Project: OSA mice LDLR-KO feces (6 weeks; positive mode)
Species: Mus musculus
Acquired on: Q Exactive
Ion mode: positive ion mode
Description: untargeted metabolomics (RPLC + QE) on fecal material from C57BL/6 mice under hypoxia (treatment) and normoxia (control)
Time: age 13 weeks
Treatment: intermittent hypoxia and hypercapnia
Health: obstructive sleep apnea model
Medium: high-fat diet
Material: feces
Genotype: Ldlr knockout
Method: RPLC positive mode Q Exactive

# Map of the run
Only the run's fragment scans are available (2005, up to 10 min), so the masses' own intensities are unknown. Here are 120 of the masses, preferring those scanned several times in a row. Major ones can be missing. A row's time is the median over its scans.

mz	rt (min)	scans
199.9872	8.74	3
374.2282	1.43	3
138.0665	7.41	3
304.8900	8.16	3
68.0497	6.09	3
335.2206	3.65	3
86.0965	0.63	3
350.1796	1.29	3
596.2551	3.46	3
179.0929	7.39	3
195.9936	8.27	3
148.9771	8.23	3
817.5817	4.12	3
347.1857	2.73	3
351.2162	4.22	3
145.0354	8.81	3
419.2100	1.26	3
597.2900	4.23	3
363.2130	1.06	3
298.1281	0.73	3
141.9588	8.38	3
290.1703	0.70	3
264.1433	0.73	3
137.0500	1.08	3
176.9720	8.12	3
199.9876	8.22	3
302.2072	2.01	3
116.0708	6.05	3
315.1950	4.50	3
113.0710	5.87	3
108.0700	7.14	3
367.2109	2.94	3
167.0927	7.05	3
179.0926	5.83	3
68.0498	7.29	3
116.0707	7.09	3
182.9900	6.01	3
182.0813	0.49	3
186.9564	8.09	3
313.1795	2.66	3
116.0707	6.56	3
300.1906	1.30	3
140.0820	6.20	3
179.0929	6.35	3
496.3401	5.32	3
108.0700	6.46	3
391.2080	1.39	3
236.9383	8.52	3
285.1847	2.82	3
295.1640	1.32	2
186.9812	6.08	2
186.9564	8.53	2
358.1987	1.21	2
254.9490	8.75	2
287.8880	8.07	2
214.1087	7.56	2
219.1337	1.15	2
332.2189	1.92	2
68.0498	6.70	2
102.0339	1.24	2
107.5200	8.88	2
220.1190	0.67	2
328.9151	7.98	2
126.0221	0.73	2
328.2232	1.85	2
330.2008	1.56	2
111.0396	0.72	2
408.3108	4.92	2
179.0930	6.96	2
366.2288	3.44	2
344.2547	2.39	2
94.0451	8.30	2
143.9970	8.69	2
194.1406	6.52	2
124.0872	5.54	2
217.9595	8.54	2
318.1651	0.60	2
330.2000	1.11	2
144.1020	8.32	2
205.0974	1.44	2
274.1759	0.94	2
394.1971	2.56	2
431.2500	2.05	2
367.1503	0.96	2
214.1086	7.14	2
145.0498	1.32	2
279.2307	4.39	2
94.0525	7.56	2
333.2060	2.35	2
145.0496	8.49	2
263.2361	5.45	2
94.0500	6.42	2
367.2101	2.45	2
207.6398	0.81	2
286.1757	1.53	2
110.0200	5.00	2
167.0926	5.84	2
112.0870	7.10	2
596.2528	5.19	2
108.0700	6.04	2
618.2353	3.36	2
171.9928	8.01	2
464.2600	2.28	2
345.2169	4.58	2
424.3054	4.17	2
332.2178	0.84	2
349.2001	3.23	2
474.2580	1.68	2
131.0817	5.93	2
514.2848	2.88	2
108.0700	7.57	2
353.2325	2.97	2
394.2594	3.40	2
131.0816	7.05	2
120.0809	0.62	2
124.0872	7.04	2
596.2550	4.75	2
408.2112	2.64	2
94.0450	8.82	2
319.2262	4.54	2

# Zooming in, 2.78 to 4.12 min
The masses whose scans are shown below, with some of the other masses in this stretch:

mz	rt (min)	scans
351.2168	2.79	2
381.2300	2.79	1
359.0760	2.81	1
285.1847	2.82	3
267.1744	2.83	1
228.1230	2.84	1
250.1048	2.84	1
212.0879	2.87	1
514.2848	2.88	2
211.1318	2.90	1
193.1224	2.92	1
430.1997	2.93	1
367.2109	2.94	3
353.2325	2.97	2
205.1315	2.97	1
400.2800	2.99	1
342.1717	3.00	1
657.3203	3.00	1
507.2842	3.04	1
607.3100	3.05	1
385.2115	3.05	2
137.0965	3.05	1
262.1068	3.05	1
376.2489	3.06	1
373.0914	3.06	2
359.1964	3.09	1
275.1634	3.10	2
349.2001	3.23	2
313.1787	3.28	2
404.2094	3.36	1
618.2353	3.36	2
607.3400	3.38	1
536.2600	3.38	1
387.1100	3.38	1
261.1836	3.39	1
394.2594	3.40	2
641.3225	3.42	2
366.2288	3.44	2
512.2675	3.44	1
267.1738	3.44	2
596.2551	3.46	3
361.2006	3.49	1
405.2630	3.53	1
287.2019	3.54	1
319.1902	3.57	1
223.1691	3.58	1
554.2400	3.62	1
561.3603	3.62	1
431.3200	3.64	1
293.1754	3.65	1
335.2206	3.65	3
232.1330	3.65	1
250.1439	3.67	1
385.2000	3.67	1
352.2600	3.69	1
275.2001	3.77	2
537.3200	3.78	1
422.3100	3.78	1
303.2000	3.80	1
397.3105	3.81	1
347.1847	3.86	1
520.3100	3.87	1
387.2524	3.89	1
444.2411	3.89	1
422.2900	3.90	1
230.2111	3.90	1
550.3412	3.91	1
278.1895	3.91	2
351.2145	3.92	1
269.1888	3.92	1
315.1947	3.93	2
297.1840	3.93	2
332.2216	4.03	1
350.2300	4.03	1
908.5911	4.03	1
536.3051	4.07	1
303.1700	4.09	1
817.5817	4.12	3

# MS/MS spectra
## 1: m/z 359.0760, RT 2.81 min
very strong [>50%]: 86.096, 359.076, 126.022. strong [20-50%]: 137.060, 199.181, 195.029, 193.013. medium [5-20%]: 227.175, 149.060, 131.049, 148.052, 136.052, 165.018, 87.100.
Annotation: By mass alone: 86.096 C5H12N+. Commonly read as 86.096 (leucine or isoleucine immonium), though other structures fit.

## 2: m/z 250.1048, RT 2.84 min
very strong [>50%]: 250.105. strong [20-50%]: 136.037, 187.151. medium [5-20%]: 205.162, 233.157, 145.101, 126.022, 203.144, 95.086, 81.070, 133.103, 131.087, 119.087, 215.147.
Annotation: C11H17NNaO4+; most likely C11H17NO4 as [M+Na]+. No structure assigned.

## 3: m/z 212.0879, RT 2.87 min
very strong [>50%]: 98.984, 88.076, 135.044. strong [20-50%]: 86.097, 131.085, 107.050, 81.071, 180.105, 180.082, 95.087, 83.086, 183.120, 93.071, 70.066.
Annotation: By mass alone: 107.050 C7H7O+, 95.087 C7H11+, 93.071 C7H9+, 88.076 C4H10NO+, 86.097 C5H12N+, 83.086 C6H11+, 81.071 C6H9+, 70.066 C4H8N+. Commonly read as 86.097 (leucine or isoleucine immonium), 70.066 (proline immonium), though other structures fit.

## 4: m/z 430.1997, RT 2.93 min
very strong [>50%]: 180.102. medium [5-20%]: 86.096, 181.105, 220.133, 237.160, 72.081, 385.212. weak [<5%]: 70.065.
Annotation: By mass alone: 86.096 C5H12N+, 72.081 C4H10N+. Commonly read as 86.096 (leucine or isoleucine immonium), though other structures fit. Formula candidates: C19H32N3O6S+ 0.17.

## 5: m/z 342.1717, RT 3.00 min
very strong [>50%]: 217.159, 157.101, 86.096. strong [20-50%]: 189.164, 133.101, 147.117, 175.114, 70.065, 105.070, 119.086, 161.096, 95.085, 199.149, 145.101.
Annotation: Composition C17H28NO4S+; not identified further.
Peak assignments:
- m/z 217.159 C15H21O+
- m/z 199.149 C15H19+
- m/z 189.164 C14H21+
- m/z 175.114 C9H19OS+
- m/z 161.096 C11H13O+
- m/z 157.101 C12H13+
- m/z 147.117 C11H15+
- m/z 145.101 C11H13+
- m/z 133.101 C10H13+
- m/z 119.086 C9H11+
- m/z 105.070 C8H9+
- m/z 95.085 C7H11+
- m/z 86.096 C5H12N+
- m/z 70.065 C4H8N+

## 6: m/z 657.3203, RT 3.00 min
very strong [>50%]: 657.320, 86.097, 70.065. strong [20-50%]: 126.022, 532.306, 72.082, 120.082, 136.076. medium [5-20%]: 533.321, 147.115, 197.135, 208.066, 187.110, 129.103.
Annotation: By mass alone: 129.103 C6H13N2O+, 86.097 C5H12N+, 72.082 C4H10N+, 70.065 C4H8N+. Commonly read as 86.097 (leucine or isoleucine immonium), 70.065 (proline immonium), though other structures fit.

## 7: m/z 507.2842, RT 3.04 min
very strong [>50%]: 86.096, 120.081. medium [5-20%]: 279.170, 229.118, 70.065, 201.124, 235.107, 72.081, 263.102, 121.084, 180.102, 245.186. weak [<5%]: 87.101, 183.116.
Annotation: C25H39N4O7+; most likely C25H38N4O7 as [M+H]+. No structure assigned.
Peak assignments:
- m/z 279.170 C15H23N2O3+
- m/z 263.102 C13H15N2O4+
- m/z 245.186 C12H25N2O3+
- m/z 235.107 C12H15N2O3+
- m/z 229.118 C10H17N2O4+
- m/z 201.124 C9H17N2O3+
- m/z 183.116 C14H15+
- m/z 180.102 C10H14NO2+
- m/z 120.081 C8H10N+
- m/z 86.096 C5H12N+
- m/z 72.081 C4H10N+
- m/z 70.065 C4H8N+

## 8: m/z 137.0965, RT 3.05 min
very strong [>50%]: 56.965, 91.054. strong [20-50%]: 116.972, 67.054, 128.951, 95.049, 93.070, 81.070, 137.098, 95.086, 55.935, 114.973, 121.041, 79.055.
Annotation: Composition C9H13O+; not identified further.

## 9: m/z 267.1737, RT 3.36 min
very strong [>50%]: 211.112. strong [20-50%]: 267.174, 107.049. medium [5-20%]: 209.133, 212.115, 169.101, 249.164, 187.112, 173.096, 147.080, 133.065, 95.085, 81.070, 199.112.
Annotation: Methyltrienolone, CC1(O)CCC2C3CCC4=CC(=O)CCC4=C3C=CC21C or a close isomer (C19H24O2, [M+H-H2O]+).
Structure candidates, most likely first:
- Methyltrienolone, CC1(O)CCC2C3CCC4=CC(=O)CCC4=C3C=CC21C as [M+H-H2O]+, p=0.41
- 2-(3-methylbut-2-enyl)-5-(2-phenylethyl)phenol, CC(C)=CCc1ccc(CCc2ccccc2)cc1O as [M+H]+, p=0.03
- other, p=0.56
Peak assignments:
- m/z 267.174 C19H23O+ precursor
- m/z 249.164 C19H21+
- m/z 211.112 C15H15O+
- m/z 209.133 C16H17+
- m/z 199.112 C14H15O+
- m/z 187.112 C13H15O+
- m/z 173.096 C12H13O+
- m/z 169.101 C13H13+
- m/z 147.080 C10H11O+
- m/z 133.065 C9H9O+
- m/z 107.049 C7H7O+
- m/z 95.085 C7H11+
- m/z 81.070 C6H9+

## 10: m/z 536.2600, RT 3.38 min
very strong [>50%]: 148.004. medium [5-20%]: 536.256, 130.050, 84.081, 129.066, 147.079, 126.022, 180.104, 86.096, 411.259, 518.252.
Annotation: By mass alone: 130.050 C5H8NO3+, 86.096 C5H12N+, 84.081 C5H10N+.

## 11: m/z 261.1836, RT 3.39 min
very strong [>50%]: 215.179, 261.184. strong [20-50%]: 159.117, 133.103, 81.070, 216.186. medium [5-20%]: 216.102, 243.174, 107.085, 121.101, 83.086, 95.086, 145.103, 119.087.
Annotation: Composition C17H25O2+; not identified further.
Peak assignments:
- m/z 261.184 C17H25O2+ precursor
- m/z 243.174 C17H23O+
- m/z 216.186 C16H24+•
- m/z 215.179 C16H23+
- m/z 159.117 C12H15+
- m/z 121.101 C9H13+
- m/z 107.085 C8H11+
- m/z 95.086 C7H11+
- m/z 83.086 C6H11+
- m/z 81.070 C6H9+

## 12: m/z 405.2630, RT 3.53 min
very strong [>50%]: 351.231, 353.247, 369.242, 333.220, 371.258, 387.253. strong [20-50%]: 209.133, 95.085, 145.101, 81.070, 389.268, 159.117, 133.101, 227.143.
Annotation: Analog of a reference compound (COC(=O)CCC(C)C1CCC2C3C(O)CC4CC(O)CCC4(C)C3CC(=O)C12C); mass difference -16.0313, -CH4. So [M+H]+ of C24H36O5. The link is tentative.
Peak assignments:
- m/z 369.242 C24H33O3+
- m/z 351.231 C24H31O2+
- m/z 227.143 C16H19O+
- m/z 209.133 C16H17+
- m/z 159.117 C12H15+
- m/z 145.101 C11H13+
- m/z 133.101 C10H13+
- m/z 95.085 C7H11+

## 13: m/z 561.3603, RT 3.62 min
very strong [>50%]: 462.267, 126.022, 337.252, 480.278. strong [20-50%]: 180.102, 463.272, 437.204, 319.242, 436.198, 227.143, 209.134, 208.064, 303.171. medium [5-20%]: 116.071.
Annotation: C28H53N2O7S+; most likely C28H49NO7S as [M+NH4]+. No structure assigned. Likely class: Steroids and steroid derivatives.
Peak assignments:
- m/z 480.278 C26H42NO5S+
- m/z 462.267 C26H40NO4S+
- m/z 337.252 C16H37N2O3S+
- m/z 319.242 C16H35N2O2S+
- m/z 303.171 C17H23N2O3+
- m/z 227.143 C16H19O+
- m/z 209.134 C16H17+
- m/z 208.064 C7H14NO4S+
- m/z 180.102 C10H14NO2+
- m/z 126.022 C2H8NO3S+
- m/z 116.071 C5H10NO2+

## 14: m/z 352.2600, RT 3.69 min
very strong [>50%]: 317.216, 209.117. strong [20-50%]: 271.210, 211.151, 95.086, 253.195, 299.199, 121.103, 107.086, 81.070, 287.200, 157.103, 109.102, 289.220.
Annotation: By mass alone: 109.102 C8H13+, 107.086 C8H11+, 95.086 C7H11+, 81.070 C6H9+.

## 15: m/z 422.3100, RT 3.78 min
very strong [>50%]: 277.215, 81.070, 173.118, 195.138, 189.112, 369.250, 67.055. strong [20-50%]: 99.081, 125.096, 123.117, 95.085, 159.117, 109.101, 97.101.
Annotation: Composition C21H44NO7+; not identified further. Likely class: Fatty Acyls.
Peak assignments:
- m/z 277.215 C18H29O2+
- m/z 195.138 C12H19O2+
- m/z 189.112 C9H17O4+
- m/z 173.118 C9H17O3+
- m/z 159.117 C12H15+
- m/z 125.096 C8H13O+
- m/z 123.117 C9H15+
- m/z 109.101 C8H13+
- m/z 99.081 C6H11O+
- m/z 97.101 C7H13+
- m/z 95.085 C7H11+
- m/z 81.070 C6H9+
- m/z 67.055 C5H7+

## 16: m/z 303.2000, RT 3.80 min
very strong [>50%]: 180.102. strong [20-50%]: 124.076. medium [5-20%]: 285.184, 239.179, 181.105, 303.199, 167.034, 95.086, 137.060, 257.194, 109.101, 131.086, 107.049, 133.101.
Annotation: By mass alone: 109.101 C8H13+, 95.086 C7H11+.

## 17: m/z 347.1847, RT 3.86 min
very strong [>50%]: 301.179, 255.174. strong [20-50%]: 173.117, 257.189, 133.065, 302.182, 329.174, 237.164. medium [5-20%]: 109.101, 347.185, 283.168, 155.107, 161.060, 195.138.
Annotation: C20H27O5+; most likely C20H26O5 as [M+H]+. No structure assigned.
Peak assignments:
- m/z 347.185 C20H27O5+ precursor
- m/z 329.174 C20H25O4+
- m/z 301.179 C19H25O3+
- m/z 283.168 C19H23O2+
- m/z 257.189 C18H25O+
- m/z 255.174 C18H23O+
- m/z 237.164 C18H21+
- m/z 195.138 C12H19O2+
- m/z 173.117 C9H17O3+
- m/z 161.060 C10H9O2+
- m/z 155.107 C9H15O2+
- m/z 133.065 C9H9O+
- m/z 109.101 C8H13+

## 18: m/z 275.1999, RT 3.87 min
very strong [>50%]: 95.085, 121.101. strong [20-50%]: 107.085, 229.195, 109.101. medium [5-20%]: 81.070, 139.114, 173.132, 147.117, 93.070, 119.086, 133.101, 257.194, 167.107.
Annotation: Composition C18H27O2+; not identified further.
Peak assignments:
- m/z 229.195 C17H25+
- m/z 173.132 C13H17+
- m/z 167.107 C10H15O2+
- m/z 147.117 C11H15+
- m/z 133.101 C10H13+
- m/z 121.101 C9H13+
- m/z 119.086 C9H11+
- m/z 109.101 C8H13+
- m/z 107.085 C8H11+
- m/z 95.085 C7H11+
- m/z 93.070 C7H9+
- m/z 81.070 C6H9+

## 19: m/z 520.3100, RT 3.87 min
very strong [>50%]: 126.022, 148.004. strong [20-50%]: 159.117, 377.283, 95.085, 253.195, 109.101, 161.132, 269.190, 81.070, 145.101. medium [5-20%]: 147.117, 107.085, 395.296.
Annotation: Formula only (level 4): ion C29H46NO5S+; adduct uncertain.
Peak assignments:
- m/z 377.283 C27H37O+
- m/z 269.190 C19H25O+
- m/z 253.195 C19H25+
- m/z 161.132 C12H17+
- m/z 159.117 C12H15+
- m/z 147.117 C11H15+
- m/z 145.101 C11H13+
- m/z 126.022 C2H8NO3S+
- m/z 109.101 C8H13+
- m/z 107.085 C8H11+
- m/z 95.085 C7H11+
- m/z 81.070 C6H9+

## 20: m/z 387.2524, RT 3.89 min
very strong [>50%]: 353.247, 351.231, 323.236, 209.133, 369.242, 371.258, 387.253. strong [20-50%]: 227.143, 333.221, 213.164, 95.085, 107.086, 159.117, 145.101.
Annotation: Level 3: related to the [M+H-2H2O]+ ion of 3-alpha-7-beta-12-keto, CC(CCC(=O)O)C1CCC2C3C(O)CC4CC(O)CCC4(C)C3CC(=O)C12C, with +O (+15.9949 Da). Ion formula C24H35O4+. The link is tentative.
Peak assignments:
- m/z 387.253 C24H35O4+ precursor
- m/z 369.242 C24H33O3+
- m/z 351.231 C24H31O2+
- m/z 333.221 C24H29O+
- m/z 323.236 C23H31O+
- m/z 227.143 C16H19O+
- m/z 213.164 C16H21+
- m/z 209.133 C16H17+
- m/z 159.117 C12H15+
- m/z 145.101 C11H13+
- m/z 107.086 C8H11+
- m/z 95.085 C7H11+

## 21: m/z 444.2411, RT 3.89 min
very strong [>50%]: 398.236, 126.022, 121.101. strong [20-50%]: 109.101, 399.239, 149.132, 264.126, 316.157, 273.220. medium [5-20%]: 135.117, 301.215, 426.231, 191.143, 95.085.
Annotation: C22H38NO6S+; most likely C22H37NO6S as [M+H]+. No structure assigned. Likely class: Prenol lipids.
Peak assignments:
- m/z 426.231 C22H36NO5S+
- m/z 398.236 C21H36NO4S+
- m/z 316.157 C15H26NO4S+
- m/z 301.215 C20H29O2+
- m/z 273.220 C19H29O+
- m/z 264.126 C11H22NO4S+
- m/z 191.143 C13H19O+
- m/z 149.132 C11H17+
- m/z 135.117 C10H15+
- m/z 126.022 C2H8NO3S+
- m/z 121.101 C9H13+
- m/z 109.101 C8H13+
- m/z 95.085 C7H11+

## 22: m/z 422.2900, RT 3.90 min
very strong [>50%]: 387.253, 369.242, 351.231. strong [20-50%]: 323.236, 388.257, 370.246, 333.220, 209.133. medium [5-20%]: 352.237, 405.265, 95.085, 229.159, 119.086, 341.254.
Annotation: [M+NH4]+ of C24H36O5; a weak lead is 3a-7,12-diketo-cholanic-acid, CC(CCC(=O)O)C1CCC2C3C(=O)CC4CC(O)CCC4(C)C3CC(=O)C12C or something close to it. Likely class: Steroids and steroid derivatives.
Structure candidates for C24H36O5 [M+NH4]+, most likely first:
- 3a-7,12-diketo-cholanic-acid, CC(CCC(=O)O)C1CCC2C3C(=O)CC4CC(O)CCC4(C)C3CC(=O)C12C, p=0.34
- 3alpha-Hydroxy-1,7-dioxo-5beta-cholan-24-oic Acid, CC(CCC(=O)O)C1CCC2C3C(=O)CC4CC(O)CC(=O)C4(C)C3CCC12C, p=0.05
- CC(CCC(=O)O)C1CCC2C3CC(=O)C4CC(=O)CCC4(C)C3CC(O)C12C, p=0.03
- other, p=0.58
Peak assignments:
- m/z 405.265 C24H37O5+
- m/z 387.253 C24H35O4+
- m/z 369.242 C24H33O3+
- m/z 351.231 C24H31O2+
- m/z 333.220 C24H29O+
- m/z 323.236 C23H31O+
- m/z 229.159 C16H21O+
- m/z 209.133 C16H17+
- m/z 119.086 C9H11+
- m/z 95.085 C7H11+

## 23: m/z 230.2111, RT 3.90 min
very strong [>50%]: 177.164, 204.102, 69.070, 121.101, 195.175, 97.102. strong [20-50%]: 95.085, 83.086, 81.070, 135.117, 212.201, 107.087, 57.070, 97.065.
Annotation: Composition C13H28NO2+; not identified further.
Structure candidates for C13H27NO2 [M+H]+, most likely first:
- 13-amino-tridecanoic acid, NCCCCCCCCCCCCC(=O)O, p=0.18
- NC(=O)CCCCCCCCCCCCO (in silico), p=0.09
- 12-aminotridecanoic acid, CC(N)CCCCCCCCCCC(=O)O, p=0.08
- other, p=0.65
Peak assignments:
- m/z 212.201 C13H26NO+
- m/z 195.175 C13H23O+
- m/z 177.164 C13H21+
- m/z 135.117 C10H15+
- m/z 121.101 C9H13+
- m/z 107.087 C8H11+
- m/z 97.102 C7H13+
- m/z 97.065 C6H9O+
- m/z 95.085 C7H11+
- m/z 83.086 C6H11+
- m/z 81.070 C6H9+
- m/z 69.070 C5H9+
- m/z 57.070 C4H9+

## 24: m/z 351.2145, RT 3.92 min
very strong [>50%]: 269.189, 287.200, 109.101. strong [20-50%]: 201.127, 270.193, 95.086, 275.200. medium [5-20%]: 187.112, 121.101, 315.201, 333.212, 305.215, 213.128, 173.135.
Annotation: Composition C20H31O5+; not identified further.
Peak assignments:
- m/z 287.200 C19H27O2+
- m/z 275.200 C18H27O2+
- m/z 269.189 C19H25O+
- m/z 201.127 C14H17O+
- m/z 187.112 C13H15O+
- m/z 121.101 C9H13+
- m/z 109.101 C8H13+
- m/z 95.086 C7H11+

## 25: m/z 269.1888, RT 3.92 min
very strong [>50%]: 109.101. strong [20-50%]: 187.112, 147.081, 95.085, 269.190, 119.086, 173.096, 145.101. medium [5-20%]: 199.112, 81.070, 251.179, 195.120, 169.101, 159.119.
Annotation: Composition C19H25O+; not identified further.
Peak assignments:
- m/z 269.190 C19H25O+ precursor
- m/z 251.179 C19H23+
- m/z 199.112 C14H15O+
- m/z 187.112 C13H15O+
- m/z 173.096 C12H13O+
- m/z 169.101 C13H13+
- m/z 147.081 C10H11O+
- m/z 145.101 C11H13+
- m/z 119.086 C9H11+
- m/z 109.101 C8H13+
- m/z 95.085 C7H11+
- m/z 81.070 C6H9+

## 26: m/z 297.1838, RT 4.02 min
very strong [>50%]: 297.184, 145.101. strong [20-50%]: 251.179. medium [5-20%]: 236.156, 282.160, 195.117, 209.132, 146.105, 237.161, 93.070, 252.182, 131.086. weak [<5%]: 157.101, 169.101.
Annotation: Composition C20H25O2+; not identified further. Likely class: Prenol lipids.
Peak assignments:
- m/z 297.184 C20H25O2+ precursor
- m/z 282.160 C19H22O2+•
- m/z 251.179 C19H23+
- m/z 236.156 C18H20+•
- m/z 209.132 C16H17+
- m/z 195.117 C15H15+
- m/z 169.101 C13H13+
- m/z 157.101 C12H13+
- m/z 145.101 C11H13+
- m/z 131.086 C10H11+
- m/z 93.070 C7H9+

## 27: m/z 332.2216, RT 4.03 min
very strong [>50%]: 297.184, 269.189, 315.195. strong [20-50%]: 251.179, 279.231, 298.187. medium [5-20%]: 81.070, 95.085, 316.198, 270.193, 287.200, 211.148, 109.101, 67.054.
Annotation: C20H30NO3+; most likely C20H26O3 as [M+NH4]+. No structure assigned.
Peak assignments:
- m/z 315.195 C20H27O3+
- m/z 297.184 C20H25O2+
- m/z 287.200 C19H27O2+
- m/z 269.189 C19H25O+
- m/z 251.179 C19H23+
- m/z 211.148 C16H19+
- m/z 109.101 C8H13+
- m/z 95.085 C7H11+
- m/z 81.070 C6H9+
- m/z 67.054 C5H7+

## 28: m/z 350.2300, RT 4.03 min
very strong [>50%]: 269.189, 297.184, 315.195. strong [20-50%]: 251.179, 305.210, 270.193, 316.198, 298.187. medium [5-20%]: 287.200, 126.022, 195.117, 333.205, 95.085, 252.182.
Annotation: C20H32NO4+; most likely C20H28O4 as [M+NH4]+. No structure assigned.
Structure candidates for C20H28O4 [M+NH4]+, most likely first:
- CC(C)(O)c1ccc2c(c1)C(O)CC1C(C)(C(=O)O)CCCC21C, p=0.05
- C=C1C(O)CCC2(CO)CCC34C(=O)OC(CC3C)C3CC1C2C34, p=0.03
- 7beta,12alpha-Dihydroxykaurenolide, C=C1CC23CC1C(O)CC2C1(C)CCCC2(C)C(=O)OC(C21)C3O, p=0.03
- other, p=0.89
Peak assignments:
- m/z 333.205 C20H29O4+
- m/z 315.195 C20H27O3+
- m/z 305.210 C19H29O3+
- m/z 297.184 C20H25O2+
- m/z 287.200 C19H27O2+
- m/z 269.189 C19H25O+
- m/z 251.179 C19H23+
- m/z 95.085 C7H11+

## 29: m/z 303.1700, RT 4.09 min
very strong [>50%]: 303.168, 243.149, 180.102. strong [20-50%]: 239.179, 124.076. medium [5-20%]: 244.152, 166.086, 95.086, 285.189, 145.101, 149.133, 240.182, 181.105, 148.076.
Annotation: C17H23N2O3+; most likely C17H22N2O3 as [M+H]+. No structure assigned. Likely class: Tetrapyrroles and derivatives.
Structure candidates for C17H22N2O3 [M+H]+, most likely first:
- CCC1=C(C)C(=O)NC1=Cc1[nH]c(C)c(CCC(=O)O)c1C, p=0.15
- other, p=0.85
Peak assignments:
- m/z 303.168 C17H23N2O3+ precursor
- m/z 243.149 C15H19N2O+
- m/z 180.102 C10H14NO2+
- m/z 166.086 C9H12NO2+
- m/z 149.133 C11H17+
- m/z 148.076 C9H10NO+
- m/z 145.101 C11H13+
- m/z 124.076 C7H10NO+
- m/z 95.086 C7H11+

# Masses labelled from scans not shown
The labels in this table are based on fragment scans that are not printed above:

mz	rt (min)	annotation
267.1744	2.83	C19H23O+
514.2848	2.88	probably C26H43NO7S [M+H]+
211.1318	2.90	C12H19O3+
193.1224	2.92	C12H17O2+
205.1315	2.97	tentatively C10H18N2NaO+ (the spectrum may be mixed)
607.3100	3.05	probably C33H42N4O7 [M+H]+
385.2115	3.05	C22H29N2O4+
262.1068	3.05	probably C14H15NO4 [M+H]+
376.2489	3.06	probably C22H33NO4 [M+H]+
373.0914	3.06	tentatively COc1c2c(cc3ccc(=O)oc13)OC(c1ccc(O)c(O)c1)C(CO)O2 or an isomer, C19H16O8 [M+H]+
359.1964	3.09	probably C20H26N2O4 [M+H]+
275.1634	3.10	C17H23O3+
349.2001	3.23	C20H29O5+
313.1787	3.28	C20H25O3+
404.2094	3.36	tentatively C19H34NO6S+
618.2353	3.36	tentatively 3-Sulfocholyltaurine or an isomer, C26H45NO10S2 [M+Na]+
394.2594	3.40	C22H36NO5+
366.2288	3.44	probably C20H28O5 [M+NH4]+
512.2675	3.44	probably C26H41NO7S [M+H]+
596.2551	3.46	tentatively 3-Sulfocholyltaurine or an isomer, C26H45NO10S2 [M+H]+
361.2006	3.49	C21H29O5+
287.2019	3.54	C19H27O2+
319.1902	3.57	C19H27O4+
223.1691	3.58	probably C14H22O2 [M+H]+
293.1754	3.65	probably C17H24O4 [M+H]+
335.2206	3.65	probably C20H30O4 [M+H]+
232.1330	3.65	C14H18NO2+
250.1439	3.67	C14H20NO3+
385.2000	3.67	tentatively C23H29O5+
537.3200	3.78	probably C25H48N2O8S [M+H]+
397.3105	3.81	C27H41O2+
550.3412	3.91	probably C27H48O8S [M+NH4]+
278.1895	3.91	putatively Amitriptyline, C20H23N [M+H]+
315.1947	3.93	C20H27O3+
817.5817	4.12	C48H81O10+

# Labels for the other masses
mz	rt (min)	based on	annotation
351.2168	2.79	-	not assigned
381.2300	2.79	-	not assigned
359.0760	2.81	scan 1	not assigned
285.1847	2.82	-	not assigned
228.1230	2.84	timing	probably [M+H]+ of the molecule that gives 250.1048 (C11H17NO4)
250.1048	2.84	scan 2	probably C11H17NO4 [M+Na]+
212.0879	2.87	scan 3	not assigned
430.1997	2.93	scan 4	not assigned
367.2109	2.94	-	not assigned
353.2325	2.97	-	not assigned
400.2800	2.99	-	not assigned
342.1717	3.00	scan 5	C17H28NO4S+
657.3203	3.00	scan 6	not assigned
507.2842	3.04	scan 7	probably C25H38N4O7 [M+H]+
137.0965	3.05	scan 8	probably C9H13O+
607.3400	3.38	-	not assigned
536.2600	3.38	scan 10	not assigned
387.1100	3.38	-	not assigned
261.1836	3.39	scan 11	C17H25O2+
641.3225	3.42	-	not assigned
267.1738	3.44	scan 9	Methyltrienolone or an isomer, C19H24O2 [M+H-H2O]+
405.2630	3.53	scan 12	probably C24H36O5 [M+H]+
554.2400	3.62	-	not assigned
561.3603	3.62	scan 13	probably C28H49NO7S [M+NH4]+
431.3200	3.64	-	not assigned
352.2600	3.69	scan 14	not assigned
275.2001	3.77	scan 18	C18H27O2+
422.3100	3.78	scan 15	C21H44NO7+
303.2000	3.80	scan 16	not assigned
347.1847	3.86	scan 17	probably C20H26O5 [M+H]+
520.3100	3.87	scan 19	C29H46NO5S+
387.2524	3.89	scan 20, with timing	probably [M+H-H2O]+ of the molecule that gives 422.2900 (tentatively 3a-7,12-diketo-cholanic-acid or an isomer)
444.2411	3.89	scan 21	probably C22H37NO6S [M+H]+
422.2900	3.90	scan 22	tentatively 3a-7,12-diketo-cholanic-acid or an isomer, C24H36O5 [M+NH4]+
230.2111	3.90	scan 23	C13H28NO2+
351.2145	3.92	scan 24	C20H31O5+
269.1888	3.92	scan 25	C19H25O+
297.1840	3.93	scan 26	C20H25O2+
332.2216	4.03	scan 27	probably C20H26O3 [M+NH4]+
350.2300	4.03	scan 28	probably C20H28O4 [M+NH4]+
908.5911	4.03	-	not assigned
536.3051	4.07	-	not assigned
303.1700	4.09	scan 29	probably C17H22N2O3 [M+H]+

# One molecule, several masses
- At 2.84 min, 2 masses probably come from one molecule, C11H17NO4: 250.1048 [M+Na]+ and 228.1230 [M+H]+.
- At 3.90 min, 2 masses probably come from one molecule, tentatively 3a-7,12-diketo-cholanic-acid or an isomer (C24H36O5): 422.2900 [M+NH4]+ and 387.2524 [M+H-H2O]+.